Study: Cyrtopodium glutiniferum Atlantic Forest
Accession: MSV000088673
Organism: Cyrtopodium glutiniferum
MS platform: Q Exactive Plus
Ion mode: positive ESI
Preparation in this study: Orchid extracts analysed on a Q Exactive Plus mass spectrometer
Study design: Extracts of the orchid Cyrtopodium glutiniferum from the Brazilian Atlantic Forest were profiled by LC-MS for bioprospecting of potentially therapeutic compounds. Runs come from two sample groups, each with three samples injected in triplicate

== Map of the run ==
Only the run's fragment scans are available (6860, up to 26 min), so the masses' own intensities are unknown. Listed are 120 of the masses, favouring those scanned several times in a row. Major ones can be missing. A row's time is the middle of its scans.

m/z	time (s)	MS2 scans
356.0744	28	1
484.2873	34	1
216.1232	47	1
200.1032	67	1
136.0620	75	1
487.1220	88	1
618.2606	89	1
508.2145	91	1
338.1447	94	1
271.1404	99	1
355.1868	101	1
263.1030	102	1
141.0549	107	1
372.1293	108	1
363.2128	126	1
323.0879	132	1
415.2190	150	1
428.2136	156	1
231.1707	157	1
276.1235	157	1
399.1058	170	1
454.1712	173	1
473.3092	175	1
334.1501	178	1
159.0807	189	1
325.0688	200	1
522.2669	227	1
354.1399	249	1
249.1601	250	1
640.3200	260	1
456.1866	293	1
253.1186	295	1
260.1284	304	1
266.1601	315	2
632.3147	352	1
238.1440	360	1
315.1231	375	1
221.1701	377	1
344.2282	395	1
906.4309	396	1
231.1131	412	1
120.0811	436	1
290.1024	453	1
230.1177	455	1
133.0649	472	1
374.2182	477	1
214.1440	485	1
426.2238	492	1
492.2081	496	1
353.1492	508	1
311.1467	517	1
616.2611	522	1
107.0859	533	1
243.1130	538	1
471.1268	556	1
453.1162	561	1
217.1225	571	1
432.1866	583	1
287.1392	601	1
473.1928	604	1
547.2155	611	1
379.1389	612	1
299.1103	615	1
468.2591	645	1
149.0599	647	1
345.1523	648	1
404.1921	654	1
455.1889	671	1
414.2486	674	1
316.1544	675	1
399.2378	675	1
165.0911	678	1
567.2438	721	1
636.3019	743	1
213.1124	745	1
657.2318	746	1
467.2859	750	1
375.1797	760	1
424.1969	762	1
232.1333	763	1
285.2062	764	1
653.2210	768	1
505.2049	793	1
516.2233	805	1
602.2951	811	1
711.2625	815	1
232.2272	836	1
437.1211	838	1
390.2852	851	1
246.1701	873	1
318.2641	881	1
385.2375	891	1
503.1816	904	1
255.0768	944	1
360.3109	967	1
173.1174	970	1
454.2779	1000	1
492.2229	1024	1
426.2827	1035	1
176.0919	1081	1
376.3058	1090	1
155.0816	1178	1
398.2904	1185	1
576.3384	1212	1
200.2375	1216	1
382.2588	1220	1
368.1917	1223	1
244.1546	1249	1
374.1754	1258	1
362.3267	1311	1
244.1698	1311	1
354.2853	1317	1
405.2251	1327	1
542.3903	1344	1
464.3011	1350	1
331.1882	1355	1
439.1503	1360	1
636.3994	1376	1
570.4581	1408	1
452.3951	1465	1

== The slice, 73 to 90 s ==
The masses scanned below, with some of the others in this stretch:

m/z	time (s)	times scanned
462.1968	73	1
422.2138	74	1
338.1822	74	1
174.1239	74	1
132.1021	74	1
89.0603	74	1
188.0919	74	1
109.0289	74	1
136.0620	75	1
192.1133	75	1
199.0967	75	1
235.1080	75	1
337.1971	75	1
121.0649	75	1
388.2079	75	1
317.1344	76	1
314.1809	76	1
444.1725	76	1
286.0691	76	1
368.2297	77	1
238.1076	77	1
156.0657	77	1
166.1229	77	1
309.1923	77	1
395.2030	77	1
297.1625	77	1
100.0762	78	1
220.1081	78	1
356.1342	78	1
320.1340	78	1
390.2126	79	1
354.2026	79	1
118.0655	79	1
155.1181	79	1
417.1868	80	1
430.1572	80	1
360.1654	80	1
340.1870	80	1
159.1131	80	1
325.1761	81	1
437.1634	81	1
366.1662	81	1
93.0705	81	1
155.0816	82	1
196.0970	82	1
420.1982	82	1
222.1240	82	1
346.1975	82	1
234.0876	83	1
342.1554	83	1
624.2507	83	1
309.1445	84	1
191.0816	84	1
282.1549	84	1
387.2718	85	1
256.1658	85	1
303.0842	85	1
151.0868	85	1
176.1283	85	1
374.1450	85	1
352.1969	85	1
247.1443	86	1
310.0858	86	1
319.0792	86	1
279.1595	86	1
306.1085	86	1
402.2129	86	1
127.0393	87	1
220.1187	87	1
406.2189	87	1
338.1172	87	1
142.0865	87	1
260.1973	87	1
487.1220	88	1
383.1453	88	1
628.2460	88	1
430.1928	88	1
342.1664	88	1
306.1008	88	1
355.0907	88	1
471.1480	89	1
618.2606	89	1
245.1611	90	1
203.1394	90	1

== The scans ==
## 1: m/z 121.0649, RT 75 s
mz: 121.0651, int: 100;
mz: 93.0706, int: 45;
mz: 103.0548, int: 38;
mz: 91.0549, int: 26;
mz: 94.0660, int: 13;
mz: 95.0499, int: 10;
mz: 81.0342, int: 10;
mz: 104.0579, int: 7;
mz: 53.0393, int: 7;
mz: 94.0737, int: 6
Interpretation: Composition C8H9O+; not identified further. Confidence 1.00.
Annotated peaks:
53.0393 C4H5+ (loss of C4H4O)
81.0342 C5H5O+ (loss of C3H4)
91.0549 C7H7+ (loss of CH2O)
93.0706 C7H9+ (loss of CO)
95.0499 C6H7O+ (loss of C2H2)
103.0548 C8H7+ (loss of H2O)
121.0651 precursor

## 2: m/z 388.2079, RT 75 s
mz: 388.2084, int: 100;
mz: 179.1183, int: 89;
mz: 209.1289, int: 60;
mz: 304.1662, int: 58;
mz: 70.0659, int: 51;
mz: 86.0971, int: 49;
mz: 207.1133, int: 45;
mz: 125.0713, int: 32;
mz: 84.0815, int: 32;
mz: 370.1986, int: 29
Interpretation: Ion formula probably C17H30N3O7+. Confidence 0.53.
Annotated peaks:
70.0659 C4H8N+
84.0815 C5H10N+
86.0971 C5H12N+
125.0713 C6H9N2O+
179.1183 C10H15N2O+
207.1133 C11H15N2O2+ (loss of C6H15NO5)
209.1289 C11H17N2O2+ (loss of C6H13NO5)
304.1662 C16H22N3O3+
370.1986 C17H28N3O6+ (loss of H2O)
388.2084 precursor
Structure candidates for C17H29N3O7 [M+H]+, most likely first:
O=C(CNCCCCC1NC(=O)C2CCCN2C1=O)C(O)C(O)C(O)CO (in silico) (14%)
something else (86%)

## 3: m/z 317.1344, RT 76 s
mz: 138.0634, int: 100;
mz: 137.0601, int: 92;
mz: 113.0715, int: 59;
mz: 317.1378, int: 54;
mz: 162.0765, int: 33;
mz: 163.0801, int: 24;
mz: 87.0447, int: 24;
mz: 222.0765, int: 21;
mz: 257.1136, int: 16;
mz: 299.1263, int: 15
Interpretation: Neutral losses: C2H4O2 to 257.1136. By mass alone: 162.0765 C6H12NO4+, 113.0715 C5H9N2O+, 87.0447 C4H7O2+.

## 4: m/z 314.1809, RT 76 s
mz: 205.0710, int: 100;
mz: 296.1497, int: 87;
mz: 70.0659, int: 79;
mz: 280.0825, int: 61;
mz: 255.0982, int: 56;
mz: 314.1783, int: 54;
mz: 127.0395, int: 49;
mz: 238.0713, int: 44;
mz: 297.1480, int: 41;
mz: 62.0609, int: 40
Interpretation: By mass alone: 127.0395 C6H7O3+, 70.0659 C4H8N+. Possible markers: 70.0659 (proline immonium).

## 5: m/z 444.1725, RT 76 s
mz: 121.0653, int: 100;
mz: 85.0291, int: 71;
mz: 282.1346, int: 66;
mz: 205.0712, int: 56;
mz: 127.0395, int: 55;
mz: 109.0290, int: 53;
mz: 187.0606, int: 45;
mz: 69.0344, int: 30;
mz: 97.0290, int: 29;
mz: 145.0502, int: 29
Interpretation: Composition C16H30NO13+; not identified further. Confidence 0.98.
Annotated peaks:
69.0344 C4H5O+
85.0291 C4H5O2+
97.0290 C5H5O2+
109.0290 C6H5O2+
121.0653 C8H9O+
127.0395 C6H7O3+
145.0502 C6H9O4+
187.0606 C8H11O5+
205.0712 C8H13O6+
282.1346 C14H20NO5+

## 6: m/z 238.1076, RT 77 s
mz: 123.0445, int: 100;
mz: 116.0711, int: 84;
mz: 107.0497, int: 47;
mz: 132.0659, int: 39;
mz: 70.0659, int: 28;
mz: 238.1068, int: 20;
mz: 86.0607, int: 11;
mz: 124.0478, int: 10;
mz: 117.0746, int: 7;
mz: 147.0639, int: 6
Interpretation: Composition C12H16NO4+; not identified further. Confidence 0.98.
Annotated peaks:
70.0659 C4H8N+ (loss of C8H8O4)
86.0607 C4H8NO+ (loss of C8H8O3)
107.0497 C7H7O+ (loss of C5H9NO3)
116.0711 C5H10NO2+ (loss of C7H6O2)
123.0445 C7H7O2+ (loss of C5H9NO2)
132.0659 C5H10NO3+ (loss of C7H6O)
238.1068 precursor

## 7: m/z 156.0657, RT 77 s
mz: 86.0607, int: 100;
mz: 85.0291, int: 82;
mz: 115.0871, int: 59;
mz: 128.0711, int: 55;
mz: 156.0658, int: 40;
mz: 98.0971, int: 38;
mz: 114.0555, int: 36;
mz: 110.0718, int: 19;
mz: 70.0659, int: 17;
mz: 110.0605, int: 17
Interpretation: Composition C7H10NO3+; not identified further. Confidence 0.99.
Annotated peaks:
70.0659 C4H8N+ (loss of C3H2O3)
85.0291 C4H5O2+ (loss of C3H5NO)
86.0607 C4H8NO+ (loss of C3H2O2)
110.0605 C6H8NO+ (loss of CH2O2)
114.0555 C5H8NO2+ (loss of C2H2O)
128.0711 C6H10NO2+ (loss of CO)
156.0658 precursor

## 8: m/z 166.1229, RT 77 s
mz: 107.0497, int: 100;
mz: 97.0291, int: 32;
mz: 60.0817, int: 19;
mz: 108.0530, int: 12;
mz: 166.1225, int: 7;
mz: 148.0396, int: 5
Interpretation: Composition C10H16NO+; not identified further. Confidence 1.00.
Annotated peaks:
60.0817 C3H10N+ (loss of C7H6O)
107.0497 C7H7O+ (loss of C3H9N)
166.1225 precursor

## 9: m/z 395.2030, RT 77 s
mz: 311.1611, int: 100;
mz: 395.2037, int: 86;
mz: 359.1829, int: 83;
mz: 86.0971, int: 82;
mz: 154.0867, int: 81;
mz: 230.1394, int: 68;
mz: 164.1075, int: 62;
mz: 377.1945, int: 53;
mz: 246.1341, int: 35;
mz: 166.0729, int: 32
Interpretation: Formula only (level 4): C16H30N2O9, [M+H]+.
Annotated peaks:
86.0971 C5H12N+
154.0867 C8H12NO2+
164.1075 C10H14NO+
230.1394 C11H20NO4+ (loss of C5H11NO5)
246.1341 C11H20NO5+ (loss of C5H11NO4)
311.1611 C15H23N2O5+
359.1829 C16H27N2O7+ (loss of 2 H2O)
377.1945 C16H29N2O8+ (loss of H2O)
395.2037 precursor

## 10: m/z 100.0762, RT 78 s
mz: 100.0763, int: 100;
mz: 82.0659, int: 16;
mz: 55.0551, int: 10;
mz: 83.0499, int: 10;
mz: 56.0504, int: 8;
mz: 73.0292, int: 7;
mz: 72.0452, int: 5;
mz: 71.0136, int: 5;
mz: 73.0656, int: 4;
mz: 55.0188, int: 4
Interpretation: Ion formula probably C5H10NO+. May be an in-source fragment. Confidence 0.85.
Annotated peaks:
55.0188 C3H3O+ (loss of C2H7N)
55.0551 C4H7+ (loss of CH3NO)
56.0504 C3H6N+ (loss of C2H4O)
72.0452 C3H6NO+ (loss of C2H4)
73.0656 C4H9O+ (loss of HCN)
82.0659 C5H8N+ (loss of H2O)
83.0499 C5H7O+ (loss of NH3)
100.0763 precursor

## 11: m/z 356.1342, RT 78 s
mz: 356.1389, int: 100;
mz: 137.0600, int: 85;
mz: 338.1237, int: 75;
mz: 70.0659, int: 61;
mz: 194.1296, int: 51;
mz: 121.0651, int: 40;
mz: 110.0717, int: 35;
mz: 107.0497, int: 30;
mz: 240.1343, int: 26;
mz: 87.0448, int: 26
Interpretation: Neutral losses: H2O to 338.1237. By mass alone: 121.0651 C8H9O+, 110.0717 C5H8N3+, 107.0497 C7H7O+, 87.0448 C4H7O2+, 70.0659 C4H8N+. Possible markers: 110.0717 (histidine immonium), 70.0659 (proline immonium).

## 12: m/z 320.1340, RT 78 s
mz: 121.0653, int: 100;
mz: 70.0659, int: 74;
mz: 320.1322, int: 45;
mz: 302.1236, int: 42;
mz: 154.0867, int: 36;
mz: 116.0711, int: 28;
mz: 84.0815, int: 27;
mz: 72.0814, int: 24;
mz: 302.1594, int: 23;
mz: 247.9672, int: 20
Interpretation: Ion formula probably C13H22NO8+. Confidence 0.77.
Annotated peaks:
70.0659 C4H8N+
72.0814 C4H10N+
84.0815 C5H10N+
116.0711 C5H10NO2+
121.0653 C8H9O+ (loss of C5H13NO7)
154.0867 C8H12NO2+ (loss of C5H10O6)
320.1322 precursor

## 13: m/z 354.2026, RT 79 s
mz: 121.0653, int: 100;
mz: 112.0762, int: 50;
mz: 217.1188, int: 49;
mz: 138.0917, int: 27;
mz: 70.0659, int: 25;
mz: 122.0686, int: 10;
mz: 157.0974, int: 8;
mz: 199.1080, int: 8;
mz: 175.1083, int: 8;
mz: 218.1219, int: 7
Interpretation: C17H28N3O5+ fits the precursor's mass; [M+H]+ of C17H27N3O5. Structure not assigned.
Annotated peaks:
70.0659 C4H8N+
112.0762 C6H10NO+
121.0653 C8H9O+
138.0917 C8H12NO+
157.0974 C7H13N2O2+ (loss of C10H15NO3)
175.1083 C7H15N2O3+ (loss of C10H13NO2)
199.1080 C9H15N2O3+ (loss of C8H13NO2)
217.1188 C9H17N2O4+ (loss of C8H11NO)

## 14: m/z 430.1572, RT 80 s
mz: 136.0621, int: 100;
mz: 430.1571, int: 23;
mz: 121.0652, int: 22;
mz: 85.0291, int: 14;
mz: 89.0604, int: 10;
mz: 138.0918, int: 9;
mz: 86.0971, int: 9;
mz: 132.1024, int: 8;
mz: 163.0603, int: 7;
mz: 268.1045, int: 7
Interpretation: Ion formula probably C16H24N5O9+. Confidence 0.65.
Annotated peaks:
85.0291 C4H5O2+
86.0971 C5H12N+
89.0604 C4H9O2+
121.0652 C8H9O+
132.1024 C6H14NO2+
136.0621 C5H6N5+
138.0918 C8H12NO+
163.0603 C6H11O5+
268.1045 C10H14N5O4+ (loss of C6H10O5)
430.1571 precursor
Structure candidates for C16H23N5O9 [M+H]+, most likely first:
Nc1ncnc2c1ncn2C1OC(CO)C(OC2OC(CO)C(O)C(O)C2O)C1O (8%)
Nc1ncnc2c1ncn2C1OC(COC2OC(CO)C(O)C(O)C2O)C(O)C1O (in silico) (3%)
something else (89%)

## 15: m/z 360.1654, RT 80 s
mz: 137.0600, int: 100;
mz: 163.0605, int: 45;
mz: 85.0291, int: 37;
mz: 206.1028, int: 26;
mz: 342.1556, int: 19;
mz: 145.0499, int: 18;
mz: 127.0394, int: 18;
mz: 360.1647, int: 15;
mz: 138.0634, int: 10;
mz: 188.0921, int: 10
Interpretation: Composition C16H26NO8+; not identified further. Confidence 0.99.
Annotated peaks:
85.0291 C4H5O2+
127.0394 C6H7O3+
137.0600 C8H9O2+
145.0499 C6H9O4+
163.0605 C6H11O5+ (loss of C10H15NO3)
188.0921 C8H14NO4+ (loss of C8H12O4)
206.1028 C8H16NO5+ (loss of C8H10O3)
342.1556 C16H24NO7+ (loss of H2O)
360.1647 precursor

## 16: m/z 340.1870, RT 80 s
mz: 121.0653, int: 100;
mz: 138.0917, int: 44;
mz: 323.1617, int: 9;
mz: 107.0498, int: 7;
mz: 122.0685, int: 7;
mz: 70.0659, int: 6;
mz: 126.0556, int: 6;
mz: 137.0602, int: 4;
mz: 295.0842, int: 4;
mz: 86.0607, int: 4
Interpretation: Composition C16H26N3O5+; not identified further. Confidence 0.99.
Annotated peaks:
70.0659 C4H8N+
86.0607 C4H8NO+
107.0498 C7H7O+
121.0653 C8H9O+
126.0556 C6H8NO2+
137.0602 C8H9O2+
138.0917 C8H12NO+
323.1617 C16H23N2O5+ (loss of NH3)

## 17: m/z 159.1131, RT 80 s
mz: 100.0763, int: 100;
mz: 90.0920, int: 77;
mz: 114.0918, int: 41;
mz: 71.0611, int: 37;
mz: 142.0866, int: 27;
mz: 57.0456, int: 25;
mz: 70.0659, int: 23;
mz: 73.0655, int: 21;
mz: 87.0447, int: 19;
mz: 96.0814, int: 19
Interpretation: Likely formula C7H14N2O2 ([M+H]+, ion C7H15N2O2+). Confidence 0.83.
Annotated peaks:
57.0456 C2H5N2+ (loss of C5H10O2)
70.0659 C4H8N+ (loss of C3H7NO2)
71.0611 C3H7N2+ (loss of C4H8O2)
73.0655 C4H9O+ (loss of C3H6N2O)
87.0447 C4H7O2+ (loss of C3H8N2)
90.0920 C4H12NO+ (loss of C3H3NO)
96.0814 C6H10N+ (loss of CH5NO2)
100.0763 C5H10NO+ (loss of C2H5NO)
114.0918 C6H12NO+ (loss of CH3NO)
142.0866 C7H12NO2+ (loss of NH3)

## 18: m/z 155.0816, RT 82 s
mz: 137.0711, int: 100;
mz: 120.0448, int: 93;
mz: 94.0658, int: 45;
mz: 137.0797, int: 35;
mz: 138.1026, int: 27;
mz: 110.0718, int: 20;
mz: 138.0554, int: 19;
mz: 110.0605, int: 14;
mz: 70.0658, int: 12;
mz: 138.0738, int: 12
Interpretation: Likely formula C7H10N2O2 ([M+H]+, ion C7H11N2O2+). Confidence 0.70.
Annotated peaks:
70.0658 C4H8N+ (loss of C3H3NO2)
94.0658 C6H8N+ (loss of CH3NO2)
110.0605 C6H8NO+ (loss of CH3NO)
120.0448 C7H6NO+ (loss of H2O + NH3)
137.0711 C7H9N2O+ (loss of H2O)
138.0554 C7H8NO2+ (loss of NH3)

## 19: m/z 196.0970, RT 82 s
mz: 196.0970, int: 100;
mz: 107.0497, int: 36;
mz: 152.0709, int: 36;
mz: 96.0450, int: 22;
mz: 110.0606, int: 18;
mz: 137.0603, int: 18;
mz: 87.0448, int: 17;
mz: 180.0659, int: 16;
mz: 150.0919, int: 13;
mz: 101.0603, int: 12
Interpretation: Likely formula C10H13NO3 ([M+H]+, ion C10H14NO3+). Confidence 0.81.
Annotated peaks:
87.0448 C4H7O2+ (loss of C6H7NO)
96.0450 C5H6NO+ (loss of C5H8O2)
101.0603 C5H9O2+ (loss of C5H5NO)
107.0497 C7H7O+ (loss of C3H7NO2)
110.0606 C6H8NO+ (loss of C4H6O2)
137.0603 C8H9O2+ (loss of C2H5NO)
150.0919 C9H12NO+ (loss of CH2O2)
152.0709 C8H10NO2+ (loss of C2H4O)
180.0659 C9H10NO3+ (loss of CH4)
196.0970 precursor

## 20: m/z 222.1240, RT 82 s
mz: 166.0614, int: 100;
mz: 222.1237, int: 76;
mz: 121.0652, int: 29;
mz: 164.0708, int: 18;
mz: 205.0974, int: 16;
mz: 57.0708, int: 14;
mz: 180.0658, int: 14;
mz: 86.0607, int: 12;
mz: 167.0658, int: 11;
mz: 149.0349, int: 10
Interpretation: Ion formula probably C11H16N3O2+. Confidence 0.87.
Annotated peaks:
57.0708 C4H9+ (loss of C7H7N3O2)
86.0607 C4H8NO+ (loss of C7H8N2O)
121.0652 C8H9O+ (loss of C3H7N3O)
149.0349 C7H5N2O2+ (loss of C4H11N)
164.0708 C9H10NO2+ (loss of C2H6N2)
166.0614 C7H8N3O2+ (loss of C4H8)
205.0974 C11H13N2O2+ (loss of NH3)
222.1237 precursor

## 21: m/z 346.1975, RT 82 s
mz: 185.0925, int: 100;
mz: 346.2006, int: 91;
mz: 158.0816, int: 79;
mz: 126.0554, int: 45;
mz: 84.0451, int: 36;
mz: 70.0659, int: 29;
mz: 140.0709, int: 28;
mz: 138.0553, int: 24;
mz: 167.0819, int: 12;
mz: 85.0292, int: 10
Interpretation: Likely formula C15H27N3O6 ([M+H]+, ion C15H28N3O6+). Confidence 0.92.
Annotated peaks:
70.0659 C4H8N+
84.0451 C4H6NO+
85.0292 C4H5O2+
126.0554 C6H8NO2+
138.0553 C7H8NO2+
140.0709 C7H10NO2+
158.0816 C7H12NO3+ (loss of C8H16N2O3)
167.0819 C8H11N2O2+ (loss of C7H17NO4)
185.0925 C8H13N2O3+ (loss of C7H15NO3)
346.2006 precursor

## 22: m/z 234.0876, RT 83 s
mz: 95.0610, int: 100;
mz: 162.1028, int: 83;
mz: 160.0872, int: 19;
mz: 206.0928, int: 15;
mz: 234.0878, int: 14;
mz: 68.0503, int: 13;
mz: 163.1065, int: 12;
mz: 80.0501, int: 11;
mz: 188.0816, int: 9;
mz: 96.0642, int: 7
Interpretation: Likely formula C11H11N3O3 ([M+H]+, ion C11H12N3O3+). Confidence 0.91.
Annotated peaks:
68.0503 C4H6N+ (loss of C7H6N2O3)
80.0501 C5H6N+ (loss of C6H6N2O3)
95.0610 C5H7N2+ (loss of C6H5NO3)
160.0872 C9H10N3+ (loss of C2H2O3)
162.1028 C9H12N3+ (loss of C2O3)
188.0816 C10H10N3O+ (loss of CH2O2)
206.0928 C10H12N3O2+ (loss of CO)
234.0878 precursor
Structure candidates for C11H11N3O3 [M+H]+, most likely first:
O=Cc1cccn1C(Cc1cnc[nH]1)C(=O)O (in silico) (13%)
something else (87%)

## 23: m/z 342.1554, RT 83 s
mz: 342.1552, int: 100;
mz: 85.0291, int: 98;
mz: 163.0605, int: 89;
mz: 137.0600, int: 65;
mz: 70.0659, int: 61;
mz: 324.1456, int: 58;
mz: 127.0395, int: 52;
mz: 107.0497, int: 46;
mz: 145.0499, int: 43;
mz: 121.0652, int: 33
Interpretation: Composition C16H24NO7+; not identified further. Confidence 0.99.
Annotated peaks:
70.0659 C4H8N+
85.0291 C4H5O2+
107.0497 C7H7O+
121.0652 C8H9O+
127.0395 C6H7O3+
137.0600 C8H9O2+
145.0499 C6H9O4+ (loss of C10H15NO3)
163.0605 C6H11O5+ (loss of C10H13NO2)
324.1456 C16H22NO6+ (loss of H2O)
342.1552 precursor

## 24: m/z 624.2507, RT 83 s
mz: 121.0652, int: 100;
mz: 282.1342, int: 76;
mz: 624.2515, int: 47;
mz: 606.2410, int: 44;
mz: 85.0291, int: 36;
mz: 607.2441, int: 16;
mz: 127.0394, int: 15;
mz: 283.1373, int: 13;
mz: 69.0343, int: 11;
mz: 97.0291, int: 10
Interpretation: Composition C26H42NO16+; not identified further. Confidence 1.00.
Annotated peaks:
69.0343 C4H5O+
85.0291 C4H5O2+
97.0291 C5H5O2+
121.0652 C8H9O+
127.0394 C6H7O3+
282.1342 C14H20NO5+
606.2410 C26H40NO15+ (loss of H2O)
624.2515 precursor

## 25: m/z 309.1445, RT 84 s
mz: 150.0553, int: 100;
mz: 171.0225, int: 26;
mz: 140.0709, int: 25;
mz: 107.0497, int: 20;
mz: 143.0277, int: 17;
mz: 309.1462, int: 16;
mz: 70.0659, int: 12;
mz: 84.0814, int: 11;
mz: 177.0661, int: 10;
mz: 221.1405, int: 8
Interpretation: Ion formula probably C15H21N2O5+. Confidence 0.51.
Annotated peaks:
70.0659 C4H8N+
84.0814 C5H10N+
107.0497 C7H7O+
140.0709 C7H10NO2+ (loss of C8H11NO3)
150.0553 C8H8NO2+ (loss of C7H13NO3)
177.0661 C9H9N2O2+ (loss of C6H12O3)
309.1462 precursor

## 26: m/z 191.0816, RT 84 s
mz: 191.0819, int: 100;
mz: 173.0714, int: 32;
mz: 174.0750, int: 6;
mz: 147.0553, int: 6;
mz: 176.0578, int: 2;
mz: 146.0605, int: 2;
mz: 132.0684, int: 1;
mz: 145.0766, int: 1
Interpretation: Likely formula C10H10N2O2 ([M+H]+, ion C10H11N2O2+). Confidence 0.93.
Annotated peaks:
145.0766 C9H9N2+ (loss of CH2O2)
146.0605 C9H8NO+ (loss of CH3NO)
147.0553 C8H7N2O+ (loss of C2H4O)
173.0714 C10H9N2O+ (loss of H2O)
191.0819 precursor
Structure candidates for C10H10N2O2 [M+H]+, most likely first:
2-[(1S)-1-hydroxyethyl]-1H-quinazolin-4-one, CC(O)c1nc(O)c2ccccc2n1 (20%)
something else (80%)

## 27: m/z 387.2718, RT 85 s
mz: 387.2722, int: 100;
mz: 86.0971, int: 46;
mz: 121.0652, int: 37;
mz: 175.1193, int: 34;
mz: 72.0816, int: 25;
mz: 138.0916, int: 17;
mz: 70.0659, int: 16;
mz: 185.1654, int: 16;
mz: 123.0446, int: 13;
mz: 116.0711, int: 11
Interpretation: Likely formula C17H34N6O4 ([M+H]+, ion C17H35N6O4+). Confidence 0.99. Likely class: Polypeptides.
Annotated peaks:
70.0659 C4H8N+
72.0816 C4H10N+
86.0971 C5H12N+
116.0711 C5H10NO2+
121.0652 C8H9O+
123.0446 C7H7O2+
138.0916 C8H12NO+
175.1193 C6H15N4O2+
185.1654 C10H21N2O+
387.2722 precursor

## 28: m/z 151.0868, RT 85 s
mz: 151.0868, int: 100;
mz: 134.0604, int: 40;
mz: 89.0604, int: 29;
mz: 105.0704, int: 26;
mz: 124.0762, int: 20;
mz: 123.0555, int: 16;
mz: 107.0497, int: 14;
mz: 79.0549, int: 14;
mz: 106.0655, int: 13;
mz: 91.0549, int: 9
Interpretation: Composition C8H11N2O+; not identified further. Confidence 0.98.
Annotated peaks:
79.0549 C6H7+ (loss of C2H4N2O)
91.0549 C7H7+ (loss of CH4N2O)
106.0655 C7H8N+ (loss of CH3NO)
107.0497 C7H7O+ (loss of CH4N2)
123.0555 C6H7N2O+ (loss of C2H4)
124.0762 C7H10NO+ (loss of HCN)
134.0604 C8H8NO+ (loss of NH3)
151.0868 precursor

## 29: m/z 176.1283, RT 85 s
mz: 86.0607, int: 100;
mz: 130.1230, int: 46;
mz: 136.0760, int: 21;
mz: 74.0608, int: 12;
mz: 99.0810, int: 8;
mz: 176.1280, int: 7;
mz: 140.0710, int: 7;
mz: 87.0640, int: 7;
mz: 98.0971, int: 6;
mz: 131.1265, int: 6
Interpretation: Likely formula C8H17NO3 ([M+H]+, ion C8H18NO3+). Confidence 0.94.
Annotated peaks:
74.0608 C3H8NO+ (loss of C5H10O2)
86.0607 C4H8NO+ (loss of C4H10O2)
98.0971 C6H12N+ (loss of C2H6O3)
99.0810 C6H11O+ (loss of C2H7NO2)
130.1230 C7H16NO+ (loss of CH2O2)
176.1280 precursor

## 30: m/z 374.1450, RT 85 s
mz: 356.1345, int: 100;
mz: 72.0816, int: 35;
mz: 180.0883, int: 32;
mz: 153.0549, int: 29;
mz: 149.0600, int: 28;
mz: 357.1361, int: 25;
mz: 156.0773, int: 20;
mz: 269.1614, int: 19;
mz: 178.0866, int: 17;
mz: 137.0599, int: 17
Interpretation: Likely formula C16H23NO9 ([M+H]+, ion C16H24NO9+). Confidence 0.99.
Annotated peaks:
72.0816 C4H10N+
137.0599 C8H9O2+
149.0600 C9H9O2+
153.0549 C8H9O3+
178.0866 C10H12NO2+ (loss of C6H12O7)
180.0883 C6H14NO5+ (loss of C10H10O4)
356.1345 C16H22NO8+ (loss of H2O)

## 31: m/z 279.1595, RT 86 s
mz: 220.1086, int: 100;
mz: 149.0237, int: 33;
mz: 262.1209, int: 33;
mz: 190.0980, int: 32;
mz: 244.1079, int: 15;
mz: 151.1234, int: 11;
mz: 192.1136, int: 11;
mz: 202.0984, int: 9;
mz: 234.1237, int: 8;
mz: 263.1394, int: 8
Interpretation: Likely formula C16H22O4 ([M+H]+, ion C16H23O4+).

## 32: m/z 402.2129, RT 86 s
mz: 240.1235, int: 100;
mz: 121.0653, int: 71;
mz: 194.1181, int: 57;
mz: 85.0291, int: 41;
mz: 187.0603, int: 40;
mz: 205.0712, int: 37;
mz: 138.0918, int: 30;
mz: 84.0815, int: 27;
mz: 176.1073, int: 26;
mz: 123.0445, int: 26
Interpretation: Composition C19H32NO8+; not identified further. Confidence 0.94.
Annotated peaks:
85.0291 C4H5O2+
121.0653 C8H9O+
123.0445 C7H7O2+
176.1073 C11H14NO+
187.0603 C8H11O5+
194.1181 C11H16NO2+
205.0712 C8H13O6+ (loss of C11H19NO2)
240.1235 C12H18NO4+ (loss of C7H14O4)

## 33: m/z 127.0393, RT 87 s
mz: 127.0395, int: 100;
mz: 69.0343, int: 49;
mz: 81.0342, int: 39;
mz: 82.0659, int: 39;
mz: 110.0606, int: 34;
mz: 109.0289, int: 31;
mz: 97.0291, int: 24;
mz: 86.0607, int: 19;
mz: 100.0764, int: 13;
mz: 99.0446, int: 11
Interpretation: Composition C6H7O3+; not identified further. May be an in-source fragment. Confidence 1.00.
Annotated peaks:
69.0343 C4H5O+ (loss of C2H2O2)
81.0342 C5H5O+ (loss of CH2O2)
97.0291 C5H5O2+ (loss of CH2O)
99.0446 C5H7O2+ (loss of CO)
109.0289 C6H5O2+ (loss of H2O)
127.0395 precursor

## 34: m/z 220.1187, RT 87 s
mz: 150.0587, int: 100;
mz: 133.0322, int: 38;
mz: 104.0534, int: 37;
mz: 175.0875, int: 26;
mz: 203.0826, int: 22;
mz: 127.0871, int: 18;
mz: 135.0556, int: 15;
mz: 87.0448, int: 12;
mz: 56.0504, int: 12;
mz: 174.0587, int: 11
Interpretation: By mass alone: 127.0871 C6H11N2O+, 87.0448 C4H7O2+.

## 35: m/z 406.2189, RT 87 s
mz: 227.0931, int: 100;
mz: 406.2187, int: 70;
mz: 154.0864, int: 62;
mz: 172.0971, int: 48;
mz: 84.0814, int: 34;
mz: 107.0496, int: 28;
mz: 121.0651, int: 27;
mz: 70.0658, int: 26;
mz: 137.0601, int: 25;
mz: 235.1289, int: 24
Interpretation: By mass alone: 172.0971 C8H14NO3+, 154.0864 C8H12NO2+, 121.0651 C8H9O+, 107.0496 C7H7O+, 84.0814 C5H10N+, 70.0658 C4H8N+. Possible markers: 84.0814 (lysine or pipecolate immonium), 70.0658 (proline immonium).

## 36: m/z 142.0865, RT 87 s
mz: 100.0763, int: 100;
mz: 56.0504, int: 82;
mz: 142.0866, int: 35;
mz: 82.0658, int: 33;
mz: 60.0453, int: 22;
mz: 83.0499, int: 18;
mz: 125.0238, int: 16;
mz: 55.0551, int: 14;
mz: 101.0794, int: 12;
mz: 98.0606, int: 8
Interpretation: Composition C7H12NO2+; not identified further. Confidence 1.00.
Annotated peaks:
55.0551 C4H7+ (loss of C3H5NO2)
56.0504 C3H6N+ (loss of C4H6O2)
60.0453 C2H6NO+ (loss of C5H6O)
82.0658 C5H8N+ (loss of C2H4O2)
83.0499 C5H7O+ (loss of C2H5NO)
98.0606 C5H8NO+ (loss of C2H4O)
100.0763 C5H10NO+ (loss of C2H2O)
142.0866 precursor

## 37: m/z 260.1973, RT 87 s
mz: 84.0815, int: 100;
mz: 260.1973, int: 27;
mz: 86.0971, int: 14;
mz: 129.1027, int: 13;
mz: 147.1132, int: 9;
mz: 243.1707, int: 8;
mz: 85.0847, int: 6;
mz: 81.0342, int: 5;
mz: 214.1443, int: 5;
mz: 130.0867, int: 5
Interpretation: Level 2: H-Lys-Leu-OH | C12H25N3O3 | [M+H]+ | CC(C)CC(NC(=O)C(N)CCCCN)C(=O)O The spectrum does not separate it from Lysyl-Isoleucine (CCC(C)C(NC(=O)C(N)CCCCN)C(=O)O).
Annotated peaks:
84.0815 C5H10N+ (loss of C7H16N2O3)
86.0971 C5H12N+ (loss of C7H14N2O3)
129.1027 C6H13N2O+ (loss of C6H13NO2)
130.0867 C6H12NO2+ (loss of C6H14N2O)
147.1132 C6H15N2O2+ (loss of C6H11NO)
243.1707 C12H23N2O3+ (loss of NH3)
260.1973 precursor

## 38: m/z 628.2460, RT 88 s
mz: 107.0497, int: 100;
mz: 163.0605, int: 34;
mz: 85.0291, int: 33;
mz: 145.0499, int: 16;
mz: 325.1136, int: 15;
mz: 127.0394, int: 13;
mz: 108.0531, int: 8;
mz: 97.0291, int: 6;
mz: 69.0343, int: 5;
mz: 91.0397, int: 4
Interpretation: Likely formula C25H38O17 ([M+NH4]+, ion C25H42NO17+). Confidence 1.00. Likely class: Organooxygen compounds.
Annotated peaks:
69.0343 C4H5O+
85.0291 C4H5O2+
91.0397 C3H7O3+
97.0291 C5H5O2+
107.0497 C7H7O+
127.0394 C6H7O3+
145.0499 C6H9O4+
163.0605 C6H11O5+
325.1136 C12H21O10+

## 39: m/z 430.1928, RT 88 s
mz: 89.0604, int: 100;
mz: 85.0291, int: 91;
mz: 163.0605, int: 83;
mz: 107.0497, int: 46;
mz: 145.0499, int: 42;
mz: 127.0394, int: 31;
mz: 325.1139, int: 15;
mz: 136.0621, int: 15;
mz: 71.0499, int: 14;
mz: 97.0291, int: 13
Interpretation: Likely formula C16H28O12 ([M+NH4]+, ion C16H32NO12+). Confidence 0.97.
Annotated peaks:
71.0499 C4H7O+
85.0291 C4H5O2+
89.0604 C4H9O2+
97.0291 C5H5O2+
107.0497 C7H7O+
127.0394 C6H7O3+
145.0499 C6H9O4+
163.0605 C6H11O5+
325.1139 C12H21O10+ (loss of C4H11NO2)

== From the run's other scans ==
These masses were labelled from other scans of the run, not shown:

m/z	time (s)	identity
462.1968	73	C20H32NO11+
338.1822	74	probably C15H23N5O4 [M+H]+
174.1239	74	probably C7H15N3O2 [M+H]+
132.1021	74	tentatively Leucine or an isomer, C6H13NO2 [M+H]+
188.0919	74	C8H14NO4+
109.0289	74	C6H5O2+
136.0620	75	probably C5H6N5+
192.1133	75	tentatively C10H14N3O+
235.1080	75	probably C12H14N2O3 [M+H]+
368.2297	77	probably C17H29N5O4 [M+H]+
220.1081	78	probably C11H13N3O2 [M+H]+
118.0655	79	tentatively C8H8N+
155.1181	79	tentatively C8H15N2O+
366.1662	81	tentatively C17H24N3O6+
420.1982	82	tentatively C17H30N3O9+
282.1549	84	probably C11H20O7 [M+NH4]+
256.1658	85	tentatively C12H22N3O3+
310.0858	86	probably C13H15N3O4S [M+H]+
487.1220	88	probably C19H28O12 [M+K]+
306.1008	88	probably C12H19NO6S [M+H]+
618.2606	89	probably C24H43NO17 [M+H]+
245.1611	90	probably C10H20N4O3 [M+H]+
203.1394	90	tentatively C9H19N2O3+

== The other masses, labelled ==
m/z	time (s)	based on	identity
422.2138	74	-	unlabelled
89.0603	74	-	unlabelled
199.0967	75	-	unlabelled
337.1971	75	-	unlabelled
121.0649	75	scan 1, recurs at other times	C8H9O+ (perhaps background, or a peak's tail)
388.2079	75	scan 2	tentatively C17H30N3O7+
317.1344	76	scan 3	unlabelled
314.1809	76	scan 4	unlabelled
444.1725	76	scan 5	C16H30NO13+
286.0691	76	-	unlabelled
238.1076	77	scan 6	C12H16NO4+
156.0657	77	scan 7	C7H10NO3+
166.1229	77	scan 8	C10H16NO+
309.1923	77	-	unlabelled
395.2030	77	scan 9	probably C16H30N2O9 [M+H]+
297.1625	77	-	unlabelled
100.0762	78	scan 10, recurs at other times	tentatively C5H10NO+ (perhaps background, or a peak's tail)
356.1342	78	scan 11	unlabelled
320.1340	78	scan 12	tentatively C13H22NO8+
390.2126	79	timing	probably [M+Na]+ of the molecule that gives 368.2297 (C17H29N5O4)
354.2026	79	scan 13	probably C17H27N3O5 [M+H]+
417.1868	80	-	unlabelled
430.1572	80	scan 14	tentatively C16H24N5O9+
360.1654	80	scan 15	C16H26NO8+
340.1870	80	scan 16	C16H26N3O5+
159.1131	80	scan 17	probably C7H14N2O2 [M+H]+
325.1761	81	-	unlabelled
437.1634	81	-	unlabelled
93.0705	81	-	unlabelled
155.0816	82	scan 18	probably C7H10N2O2 [M+H]+
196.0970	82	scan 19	probably C10H13NO3 [M+H]+
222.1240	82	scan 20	tentatively C11H16N3O2+
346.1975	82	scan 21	probably C15H27N3O6 [M+H]+
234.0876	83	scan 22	probably C11H11N3O3 [M+H]+
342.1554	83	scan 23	C16H24NO7+
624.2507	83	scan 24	C26H42NO16+
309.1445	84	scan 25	tentatively C15H21N2O5+
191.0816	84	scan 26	probably C10H10N2O2 [M+H]+
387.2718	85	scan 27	probably C17H34N6O4 [M+H]+
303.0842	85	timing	probably [M+K]+ of the molecule that gives 282.1549 (C11H20O7)
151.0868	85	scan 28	C8H11N2O+
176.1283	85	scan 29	probably C8H17NO3 [M+H]+
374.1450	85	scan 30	probably C16H23NO9 [M+H]+
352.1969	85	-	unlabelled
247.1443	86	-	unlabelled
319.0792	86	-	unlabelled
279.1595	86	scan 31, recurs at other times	probably C16H22O4 [M+H]+ (perhaps background, or a peak's tail)
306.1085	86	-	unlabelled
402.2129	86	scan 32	C19H32NO8+
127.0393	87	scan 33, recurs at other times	C6H7O3+ (perhaps background, or a peak's tail)
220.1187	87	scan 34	unlabelled
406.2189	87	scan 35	unlabelled
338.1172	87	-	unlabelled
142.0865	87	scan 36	C7H12NO2+
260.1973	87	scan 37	putatively H-Lys-Leu-OH or an isomer, C12H25N3O3 [M+H]+
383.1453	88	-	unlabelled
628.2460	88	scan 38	probably C25H38O17 [M+NH4]+
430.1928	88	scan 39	probably C16H28O12 [M+NH4]+
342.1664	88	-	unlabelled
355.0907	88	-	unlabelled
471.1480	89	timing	probably [M+Na]+ of the molecule that gives 487.1220 (C19H28O12)

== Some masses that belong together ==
- At 77 s, 2 masses probably come from one molecule, C17H29N5O4: 368.2297 [M+H]+ and 390.2126 [M+Na]+.
- At 84 s, 2 masses probably come from one molecule, C11H20O7: 282.1549 [M+NH4]+ and 303.0842 [M+K]+.
- At 88 s, 2 masses probably come from one molecule, C19H28O12: 487.1220 [M+K]+ and 471.1480 [M+Na]+.